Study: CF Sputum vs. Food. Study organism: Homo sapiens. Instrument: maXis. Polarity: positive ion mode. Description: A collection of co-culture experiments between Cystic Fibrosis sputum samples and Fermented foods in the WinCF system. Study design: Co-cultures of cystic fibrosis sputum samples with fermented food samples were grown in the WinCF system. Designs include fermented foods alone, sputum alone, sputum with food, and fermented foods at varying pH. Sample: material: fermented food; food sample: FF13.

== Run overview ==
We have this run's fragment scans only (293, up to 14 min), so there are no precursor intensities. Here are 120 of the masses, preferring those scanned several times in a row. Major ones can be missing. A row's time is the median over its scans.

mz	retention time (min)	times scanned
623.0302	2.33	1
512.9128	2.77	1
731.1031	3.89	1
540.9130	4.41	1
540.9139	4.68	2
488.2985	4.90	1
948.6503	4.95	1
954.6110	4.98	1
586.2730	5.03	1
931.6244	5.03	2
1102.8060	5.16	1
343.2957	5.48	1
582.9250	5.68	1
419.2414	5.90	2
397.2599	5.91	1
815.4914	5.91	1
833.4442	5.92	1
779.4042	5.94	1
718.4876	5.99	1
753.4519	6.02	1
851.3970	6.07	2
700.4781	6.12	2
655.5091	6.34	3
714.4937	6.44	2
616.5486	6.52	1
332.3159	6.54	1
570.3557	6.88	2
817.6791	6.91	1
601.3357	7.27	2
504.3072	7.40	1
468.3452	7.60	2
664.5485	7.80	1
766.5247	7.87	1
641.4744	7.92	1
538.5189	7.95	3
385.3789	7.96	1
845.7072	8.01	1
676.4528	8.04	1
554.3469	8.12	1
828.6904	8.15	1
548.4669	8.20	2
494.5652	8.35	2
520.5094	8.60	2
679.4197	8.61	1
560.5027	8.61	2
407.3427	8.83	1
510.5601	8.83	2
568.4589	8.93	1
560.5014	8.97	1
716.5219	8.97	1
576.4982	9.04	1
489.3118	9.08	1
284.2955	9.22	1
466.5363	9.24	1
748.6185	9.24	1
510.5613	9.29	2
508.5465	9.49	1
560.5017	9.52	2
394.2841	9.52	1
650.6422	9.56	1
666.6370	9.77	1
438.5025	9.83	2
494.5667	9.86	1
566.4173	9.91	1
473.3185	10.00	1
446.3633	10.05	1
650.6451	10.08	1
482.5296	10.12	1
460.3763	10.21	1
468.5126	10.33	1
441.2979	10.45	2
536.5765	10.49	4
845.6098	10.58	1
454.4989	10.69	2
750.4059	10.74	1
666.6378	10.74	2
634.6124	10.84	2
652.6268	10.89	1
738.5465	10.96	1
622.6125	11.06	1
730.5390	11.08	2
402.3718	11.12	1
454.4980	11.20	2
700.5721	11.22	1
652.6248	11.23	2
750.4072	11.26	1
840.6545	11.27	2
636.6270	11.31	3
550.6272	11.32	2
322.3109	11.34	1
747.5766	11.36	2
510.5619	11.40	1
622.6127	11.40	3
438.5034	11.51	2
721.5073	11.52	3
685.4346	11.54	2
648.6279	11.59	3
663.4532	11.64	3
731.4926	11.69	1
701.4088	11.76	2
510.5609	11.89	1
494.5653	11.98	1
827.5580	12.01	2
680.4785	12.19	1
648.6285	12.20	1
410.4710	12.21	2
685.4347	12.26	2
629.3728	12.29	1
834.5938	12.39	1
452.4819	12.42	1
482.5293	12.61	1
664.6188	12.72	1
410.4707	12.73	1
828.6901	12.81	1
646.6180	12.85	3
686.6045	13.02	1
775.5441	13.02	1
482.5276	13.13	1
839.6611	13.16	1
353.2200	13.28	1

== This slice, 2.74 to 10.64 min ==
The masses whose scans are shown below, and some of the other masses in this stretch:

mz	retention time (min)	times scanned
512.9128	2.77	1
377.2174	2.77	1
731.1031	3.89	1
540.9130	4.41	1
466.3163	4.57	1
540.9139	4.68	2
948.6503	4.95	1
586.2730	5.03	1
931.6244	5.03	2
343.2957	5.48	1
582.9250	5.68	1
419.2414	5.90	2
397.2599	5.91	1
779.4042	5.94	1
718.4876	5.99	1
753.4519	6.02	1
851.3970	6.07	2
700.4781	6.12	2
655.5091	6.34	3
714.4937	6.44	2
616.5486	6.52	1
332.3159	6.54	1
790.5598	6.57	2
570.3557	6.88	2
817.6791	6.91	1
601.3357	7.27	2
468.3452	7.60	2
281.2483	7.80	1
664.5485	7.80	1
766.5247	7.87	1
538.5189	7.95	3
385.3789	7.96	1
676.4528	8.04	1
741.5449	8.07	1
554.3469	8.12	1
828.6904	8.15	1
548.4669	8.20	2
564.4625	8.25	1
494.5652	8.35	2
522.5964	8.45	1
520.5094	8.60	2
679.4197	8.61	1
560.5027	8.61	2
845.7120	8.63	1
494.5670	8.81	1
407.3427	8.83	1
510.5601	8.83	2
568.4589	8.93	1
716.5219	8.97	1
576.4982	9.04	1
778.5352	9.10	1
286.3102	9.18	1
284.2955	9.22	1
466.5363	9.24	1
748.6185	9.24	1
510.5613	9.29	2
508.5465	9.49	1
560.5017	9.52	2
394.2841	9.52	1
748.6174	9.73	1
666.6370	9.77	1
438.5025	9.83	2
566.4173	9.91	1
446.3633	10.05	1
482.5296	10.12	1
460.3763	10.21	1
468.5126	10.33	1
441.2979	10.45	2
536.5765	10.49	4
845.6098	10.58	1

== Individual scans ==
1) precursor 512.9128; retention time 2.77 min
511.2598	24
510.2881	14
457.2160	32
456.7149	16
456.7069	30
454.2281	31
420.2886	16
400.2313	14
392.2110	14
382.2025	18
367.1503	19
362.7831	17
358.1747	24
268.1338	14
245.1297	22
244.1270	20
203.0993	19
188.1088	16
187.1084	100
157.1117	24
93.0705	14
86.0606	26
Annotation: By mass alone: 93.0705 C7H9+, 86.0606 C4H8NO+. No confident formula. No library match.

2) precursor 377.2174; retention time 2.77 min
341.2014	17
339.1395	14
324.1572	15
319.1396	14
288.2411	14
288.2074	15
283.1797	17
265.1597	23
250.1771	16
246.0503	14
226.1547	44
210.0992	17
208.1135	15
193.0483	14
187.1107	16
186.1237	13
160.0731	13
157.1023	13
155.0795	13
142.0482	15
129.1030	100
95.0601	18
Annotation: By mass alone: 129.1030 C6H13N2O+, 95.0601 C5H7N2+. No confident formula. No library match.

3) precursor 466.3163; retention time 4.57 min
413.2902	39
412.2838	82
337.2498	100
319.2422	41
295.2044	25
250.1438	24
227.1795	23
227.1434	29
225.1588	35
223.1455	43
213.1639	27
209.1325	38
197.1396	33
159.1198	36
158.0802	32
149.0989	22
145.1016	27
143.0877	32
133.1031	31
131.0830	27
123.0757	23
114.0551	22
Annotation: The ion is C26H44NO6+.

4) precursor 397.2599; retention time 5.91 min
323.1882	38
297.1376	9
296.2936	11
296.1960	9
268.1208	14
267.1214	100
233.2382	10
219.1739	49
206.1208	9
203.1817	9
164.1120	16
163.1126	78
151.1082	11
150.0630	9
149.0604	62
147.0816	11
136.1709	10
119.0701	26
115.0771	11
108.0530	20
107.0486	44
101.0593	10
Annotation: Best ion formula, uncertain: C22H37O6+. This scan alone may not settle the call. (p = 0.81).
Annotated peaks:
  101.0593 C5H9O2+
  107.0486 C7H7O+
  119.0701 C5H11O3+
  147.0816 C10H11O+
  149.0604 C9H9O2+
  163.1126 C11H15O+
  219.1739 C15H23O+

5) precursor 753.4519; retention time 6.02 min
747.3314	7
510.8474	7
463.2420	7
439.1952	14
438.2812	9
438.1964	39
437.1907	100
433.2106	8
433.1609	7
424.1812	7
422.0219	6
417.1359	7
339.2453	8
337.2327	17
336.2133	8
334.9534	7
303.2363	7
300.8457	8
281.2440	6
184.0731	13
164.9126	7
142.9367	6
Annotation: Best ion formula, uncertain: C42H66NaO10+. This scan alone may not settle the call.

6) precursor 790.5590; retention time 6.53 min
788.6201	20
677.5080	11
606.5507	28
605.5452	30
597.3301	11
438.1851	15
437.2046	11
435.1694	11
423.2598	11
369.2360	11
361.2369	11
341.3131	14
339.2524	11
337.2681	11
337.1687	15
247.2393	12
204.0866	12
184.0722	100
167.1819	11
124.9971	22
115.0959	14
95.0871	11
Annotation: The ion is C42H81NO10P+.

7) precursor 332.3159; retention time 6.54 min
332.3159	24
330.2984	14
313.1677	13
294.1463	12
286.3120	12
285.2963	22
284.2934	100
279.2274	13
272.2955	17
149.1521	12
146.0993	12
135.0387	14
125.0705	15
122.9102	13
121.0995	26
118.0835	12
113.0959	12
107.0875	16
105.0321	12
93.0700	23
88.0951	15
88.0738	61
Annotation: Best ion formula, uncertain: C19H42NO3+. Some main peaks are unassigned, so the spectrum may be mixed.

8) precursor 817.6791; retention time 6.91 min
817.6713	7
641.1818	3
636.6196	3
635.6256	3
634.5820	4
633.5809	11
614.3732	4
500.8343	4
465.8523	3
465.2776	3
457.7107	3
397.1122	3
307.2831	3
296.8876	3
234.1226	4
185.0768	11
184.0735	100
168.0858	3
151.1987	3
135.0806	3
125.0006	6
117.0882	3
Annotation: Best ion formula, uncertain: C46H94N2O7P+. (p = 0.75).
Annotated peaks:
  125.0006 C2H6O4P+
  817.6713 C46H94N2O7P+ (precursor)

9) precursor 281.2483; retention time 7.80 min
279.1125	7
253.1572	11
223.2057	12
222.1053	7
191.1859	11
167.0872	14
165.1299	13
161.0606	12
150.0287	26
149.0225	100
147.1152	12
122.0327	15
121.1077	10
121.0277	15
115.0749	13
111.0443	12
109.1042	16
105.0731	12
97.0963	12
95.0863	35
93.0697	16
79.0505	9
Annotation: Best ion formula, uncertain: C18H33O2+. This scan alone may not settle the call. Some main peaks are unassigned, so the spectrum may be mixed.

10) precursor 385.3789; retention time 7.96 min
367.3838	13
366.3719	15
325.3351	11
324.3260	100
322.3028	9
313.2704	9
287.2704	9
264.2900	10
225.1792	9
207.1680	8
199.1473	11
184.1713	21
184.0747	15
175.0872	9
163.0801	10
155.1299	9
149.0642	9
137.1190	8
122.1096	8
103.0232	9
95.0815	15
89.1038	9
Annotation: Best ion formula, uncertain: C23H49N2O2+. (p = 0.60).
Possible structures for C23H48N2O2 [M+H]+ (probability):
  17% N,N-dimethyl-3-(octadecanoylamino)propan-1-amine oxide, CCCCCCCCCCCCCCCCCC(=O)NCCC[N+](C)(C)[O-]
  83% other
Annotated peaks:
  287.2704 C16H35N2O2+ (C7H14 lost)
  324.3260 C21H42NO+ (C2H7NO lost)

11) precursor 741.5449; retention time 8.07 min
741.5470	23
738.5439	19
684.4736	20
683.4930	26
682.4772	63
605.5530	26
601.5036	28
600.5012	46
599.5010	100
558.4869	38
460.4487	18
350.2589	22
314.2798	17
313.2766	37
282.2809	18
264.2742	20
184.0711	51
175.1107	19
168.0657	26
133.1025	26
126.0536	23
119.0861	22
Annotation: By mass alone: 119.0861 C9H11+. No confident formula. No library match.

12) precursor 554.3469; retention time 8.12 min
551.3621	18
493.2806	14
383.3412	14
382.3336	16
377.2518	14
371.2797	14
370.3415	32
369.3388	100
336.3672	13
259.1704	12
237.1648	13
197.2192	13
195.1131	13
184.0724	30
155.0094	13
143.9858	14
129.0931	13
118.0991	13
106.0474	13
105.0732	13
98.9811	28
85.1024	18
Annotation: The ion is C26H53NO9P+. This scan alone may not settle the call.

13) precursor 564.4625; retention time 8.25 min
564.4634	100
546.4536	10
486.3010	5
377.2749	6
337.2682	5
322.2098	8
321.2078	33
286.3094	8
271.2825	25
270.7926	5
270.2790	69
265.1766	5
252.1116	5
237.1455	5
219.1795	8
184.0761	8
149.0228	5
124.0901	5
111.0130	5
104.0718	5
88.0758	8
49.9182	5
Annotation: Best ion formula, uncertain: C34H62NO5+. (p = 0.60).
Annotated peaks:
  88.0758 C4H10NO+
  149.0228 C8H5O3+
  270.2790 C17H36NO+
  321.2078 C19H29O4+
  546.4536 C34H60NO4+ (H2O lost)
  564.4634 C34H62NO5+ (precursor)

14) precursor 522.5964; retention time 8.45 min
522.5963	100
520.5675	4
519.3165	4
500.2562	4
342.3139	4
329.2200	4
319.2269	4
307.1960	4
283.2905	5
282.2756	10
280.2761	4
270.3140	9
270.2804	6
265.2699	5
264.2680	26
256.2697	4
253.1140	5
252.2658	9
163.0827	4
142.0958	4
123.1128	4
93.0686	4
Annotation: Best ion formula, uncertain: C36H76N+.

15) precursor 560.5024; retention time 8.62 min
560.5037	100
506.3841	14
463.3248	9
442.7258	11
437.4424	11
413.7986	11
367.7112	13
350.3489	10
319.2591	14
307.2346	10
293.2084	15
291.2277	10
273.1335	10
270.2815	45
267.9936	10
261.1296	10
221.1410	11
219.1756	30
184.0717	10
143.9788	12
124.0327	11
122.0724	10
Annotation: The ion is C34H67NNaO3+. Another ion of the same compound would help confirm this.

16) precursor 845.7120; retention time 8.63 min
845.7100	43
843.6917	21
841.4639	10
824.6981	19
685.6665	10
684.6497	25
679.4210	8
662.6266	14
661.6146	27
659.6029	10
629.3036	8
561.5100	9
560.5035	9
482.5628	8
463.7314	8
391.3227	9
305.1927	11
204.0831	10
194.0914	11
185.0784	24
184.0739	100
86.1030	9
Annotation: Likely the lipid PC O-40:2 (C48H94NO7P, [M+NH4]+). (p = 0.75).
Annotated peaks:
  661.6146 C43H81O4+
  662.6266 C46H80NO+
  845.7100 C48H98N2O7P+ (precursor)

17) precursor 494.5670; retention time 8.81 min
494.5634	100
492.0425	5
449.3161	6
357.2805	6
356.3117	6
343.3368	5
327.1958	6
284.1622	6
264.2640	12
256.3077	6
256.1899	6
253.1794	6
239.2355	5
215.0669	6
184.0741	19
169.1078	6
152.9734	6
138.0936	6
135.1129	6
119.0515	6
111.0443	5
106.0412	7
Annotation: By mass alone: 169.1078 C7H13N4O+, 135.1129 C5H15N2O2+, 111.0443 C6H7O2+. No confident formula. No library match.

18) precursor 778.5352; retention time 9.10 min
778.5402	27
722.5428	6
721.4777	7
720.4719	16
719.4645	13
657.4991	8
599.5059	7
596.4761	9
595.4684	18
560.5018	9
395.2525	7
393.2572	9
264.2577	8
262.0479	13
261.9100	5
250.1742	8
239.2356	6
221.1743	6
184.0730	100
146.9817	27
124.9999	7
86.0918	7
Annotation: Ion C44H77NO8P+, likely [M+H]+ of C44H76NO8P; structure open. (p = 0.80). Class: Glycerophospholipids.
Annotated peaks:
  124.9999 C2H6O4P+
  221.1743 C11H25O4+
  262.0479 C9H13NO6P+
  595.4684 C32H68O7P+
  599.5059 C39H67O4+
  657.4991 C41H70O4P+
  719.4645 C41H68O8P+ (C3H9N lost)
  720.4719 C41H69O8P+•
  778.5402 C44H77NO8P+ (precursor)

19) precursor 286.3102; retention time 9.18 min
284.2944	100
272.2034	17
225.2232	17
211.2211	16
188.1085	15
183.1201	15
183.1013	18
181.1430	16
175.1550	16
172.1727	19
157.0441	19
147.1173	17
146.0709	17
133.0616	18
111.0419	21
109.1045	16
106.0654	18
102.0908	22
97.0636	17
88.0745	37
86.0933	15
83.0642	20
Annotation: Best ion formula, uncertain: C18H40NO+. Some main peaks are unassigned, so the spectrum may be mixed.

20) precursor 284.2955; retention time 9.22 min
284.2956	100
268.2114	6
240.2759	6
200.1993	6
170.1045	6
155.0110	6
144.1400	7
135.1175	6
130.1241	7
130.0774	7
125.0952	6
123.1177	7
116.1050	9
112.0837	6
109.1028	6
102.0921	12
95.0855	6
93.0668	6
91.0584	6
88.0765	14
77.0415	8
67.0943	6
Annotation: Best ion formula, uncertain: C18H38NO+.

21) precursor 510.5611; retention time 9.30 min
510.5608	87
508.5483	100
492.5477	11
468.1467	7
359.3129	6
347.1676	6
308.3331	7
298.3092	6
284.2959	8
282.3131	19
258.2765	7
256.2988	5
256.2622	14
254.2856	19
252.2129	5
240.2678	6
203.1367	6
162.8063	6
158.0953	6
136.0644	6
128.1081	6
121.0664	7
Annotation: Best ion formula, uncertain: C34H72NO+.

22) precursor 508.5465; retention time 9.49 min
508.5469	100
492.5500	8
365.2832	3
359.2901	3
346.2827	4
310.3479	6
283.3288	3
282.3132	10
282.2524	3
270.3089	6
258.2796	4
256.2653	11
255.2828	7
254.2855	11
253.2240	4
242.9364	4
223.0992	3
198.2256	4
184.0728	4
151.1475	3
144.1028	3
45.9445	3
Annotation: By mass alone: 144.1028 C7H14NO2+. No confident formula. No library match.

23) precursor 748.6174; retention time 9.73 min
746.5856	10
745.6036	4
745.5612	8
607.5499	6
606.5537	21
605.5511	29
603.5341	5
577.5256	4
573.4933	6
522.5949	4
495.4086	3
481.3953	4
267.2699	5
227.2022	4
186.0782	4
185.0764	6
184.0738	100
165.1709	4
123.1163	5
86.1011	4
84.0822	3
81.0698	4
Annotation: Level 3: PC O-34:0 | C42H86NO7P | [M+H]+. Sum composition; the individual chains are not resolved.
Annotated peaks:
  81.0698 C6H9+
  123.1163 C9H15+
  267.2699 C18H35O+
  603.5341 C39H71O4+
  605.5511 C39H73O4+

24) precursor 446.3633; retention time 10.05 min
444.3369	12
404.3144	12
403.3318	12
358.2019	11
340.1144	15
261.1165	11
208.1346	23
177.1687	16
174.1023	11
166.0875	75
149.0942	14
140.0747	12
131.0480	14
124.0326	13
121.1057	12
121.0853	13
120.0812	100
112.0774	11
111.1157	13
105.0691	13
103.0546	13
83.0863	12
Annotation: Ion C28H48NO3+, likely [M+H]+ of C28H47NO3; structure open.

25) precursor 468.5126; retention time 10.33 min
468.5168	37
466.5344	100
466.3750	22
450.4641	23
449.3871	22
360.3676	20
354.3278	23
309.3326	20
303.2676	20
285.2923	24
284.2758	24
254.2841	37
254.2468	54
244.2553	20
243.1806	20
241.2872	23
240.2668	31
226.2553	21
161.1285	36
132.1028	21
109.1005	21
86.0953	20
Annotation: By mass alone: 132.1028 C6H14NO2+. No confident formula. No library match.

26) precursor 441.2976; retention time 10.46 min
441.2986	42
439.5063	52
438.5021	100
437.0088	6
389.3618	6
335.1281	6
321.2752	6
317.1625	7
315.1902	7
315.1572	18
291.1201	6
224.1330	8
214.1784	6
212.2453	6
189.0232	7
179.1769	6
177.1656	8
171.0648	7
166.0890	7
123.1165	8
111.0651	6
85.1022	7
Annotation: Best ion formula, uncertain: C26H42NaO4+. Some main peaks are unassigned, so the spectrum may be mixed.

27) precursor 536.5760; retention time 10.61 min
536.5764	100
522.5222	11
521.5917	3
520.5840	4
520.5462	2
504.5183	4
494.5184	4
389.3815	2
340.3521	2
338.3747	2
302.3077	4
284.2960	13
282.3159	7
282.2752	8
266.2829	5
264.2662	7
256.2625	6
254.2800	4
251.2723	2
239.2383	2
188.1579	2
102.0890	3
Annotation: Best ion formula, uncertain: C36H74NO+.

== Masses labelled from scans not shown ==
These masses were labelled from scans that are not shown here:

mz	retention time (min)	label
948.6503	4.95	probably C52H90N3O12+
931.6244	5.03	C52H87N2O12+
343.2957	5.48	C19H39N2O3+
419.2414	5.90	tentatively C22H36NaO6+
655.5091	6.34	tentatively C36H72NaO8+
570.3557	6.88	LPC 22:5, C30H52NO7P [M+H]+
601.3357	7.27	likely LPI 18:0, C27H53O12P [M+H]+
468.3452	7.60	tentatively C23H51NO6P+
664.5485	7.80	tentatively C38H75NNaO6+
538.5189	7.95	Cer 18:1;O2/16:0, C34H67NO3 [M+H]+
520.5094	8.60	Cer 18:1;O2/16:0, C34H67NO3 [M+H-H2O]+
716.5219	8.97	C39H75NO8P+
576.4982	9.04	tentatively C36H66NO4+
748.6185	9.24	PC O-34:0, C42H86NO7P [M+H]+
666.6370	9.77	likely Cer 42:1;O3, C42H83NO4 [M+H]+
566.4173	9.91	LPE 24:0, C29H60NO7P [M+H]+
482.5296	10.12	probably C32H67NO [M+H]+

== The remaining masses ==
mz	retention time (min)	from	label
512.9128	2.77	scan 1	unknown
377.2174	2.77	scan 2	unknown
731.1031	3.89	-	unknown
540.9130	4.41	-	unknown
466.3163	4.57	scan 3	probably C26H44NO6+
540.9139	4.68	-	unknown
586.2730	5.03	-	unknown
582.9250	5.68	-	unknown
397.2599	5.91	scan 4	tentatively C22H37O6+
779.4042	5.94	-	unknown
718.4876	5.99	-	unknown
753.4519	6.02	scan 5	tentatively C42H66NaO10+
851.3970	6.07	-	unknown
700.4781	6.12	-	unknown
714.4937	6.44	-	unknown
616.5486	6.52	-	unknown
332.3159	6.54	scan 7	tentatively C19H42NO3+ (the spectrum may be mixed)
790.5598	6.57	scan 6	probably C42H81NO10P+
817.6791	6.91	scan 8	tentatively C46H94N2O7P+
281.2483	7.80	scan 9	tentatively C18H33O2+ (the spectrum may be mixed)
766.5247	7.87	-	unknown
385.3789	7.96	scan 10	tentatively C23H49N2O2+
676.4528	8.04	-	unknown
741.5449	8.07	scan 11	unknown
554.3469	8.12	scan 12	probably C26H53NO9P+
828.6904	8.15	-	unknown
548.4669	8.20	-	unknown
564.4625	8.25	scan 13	tentatively C34H62NO5+
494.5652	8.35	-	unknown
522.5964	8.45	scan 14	tentatively C36H76N+
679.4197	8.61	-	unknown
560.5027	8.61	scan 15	probably C34H67NNaO3+
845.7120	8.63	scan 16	likely PC O-40:2, C48H94NO7P [M+NH4]+
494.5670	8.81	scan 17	unknown
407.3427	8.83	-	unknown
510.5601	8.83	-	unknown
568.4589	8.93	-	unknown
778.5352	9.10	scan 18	probably C44H76NO8P [M+H]+
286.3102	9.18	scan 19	tentatively C18H40NO+ (the spectrum may be mixed)
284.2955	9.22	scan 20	tentatively C18H38NO+
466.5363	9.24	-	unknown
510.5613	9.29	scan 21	tentatively C34H72NO+
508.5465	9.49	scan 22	unknown
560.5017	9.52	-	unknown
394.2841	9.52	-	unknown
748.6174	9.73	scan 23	PC O-34:0, C42H86NO7P [M+H]+
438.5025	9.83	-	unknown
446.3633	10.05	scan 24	probably C28H47NO3 [M+H]+
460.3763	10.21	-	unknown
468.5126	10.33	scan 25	unknown
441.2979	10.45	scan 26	tentatively C26H42NaO4+ (the spectrum may be mixed)
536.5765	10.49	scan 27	tentatively C36H74NO+
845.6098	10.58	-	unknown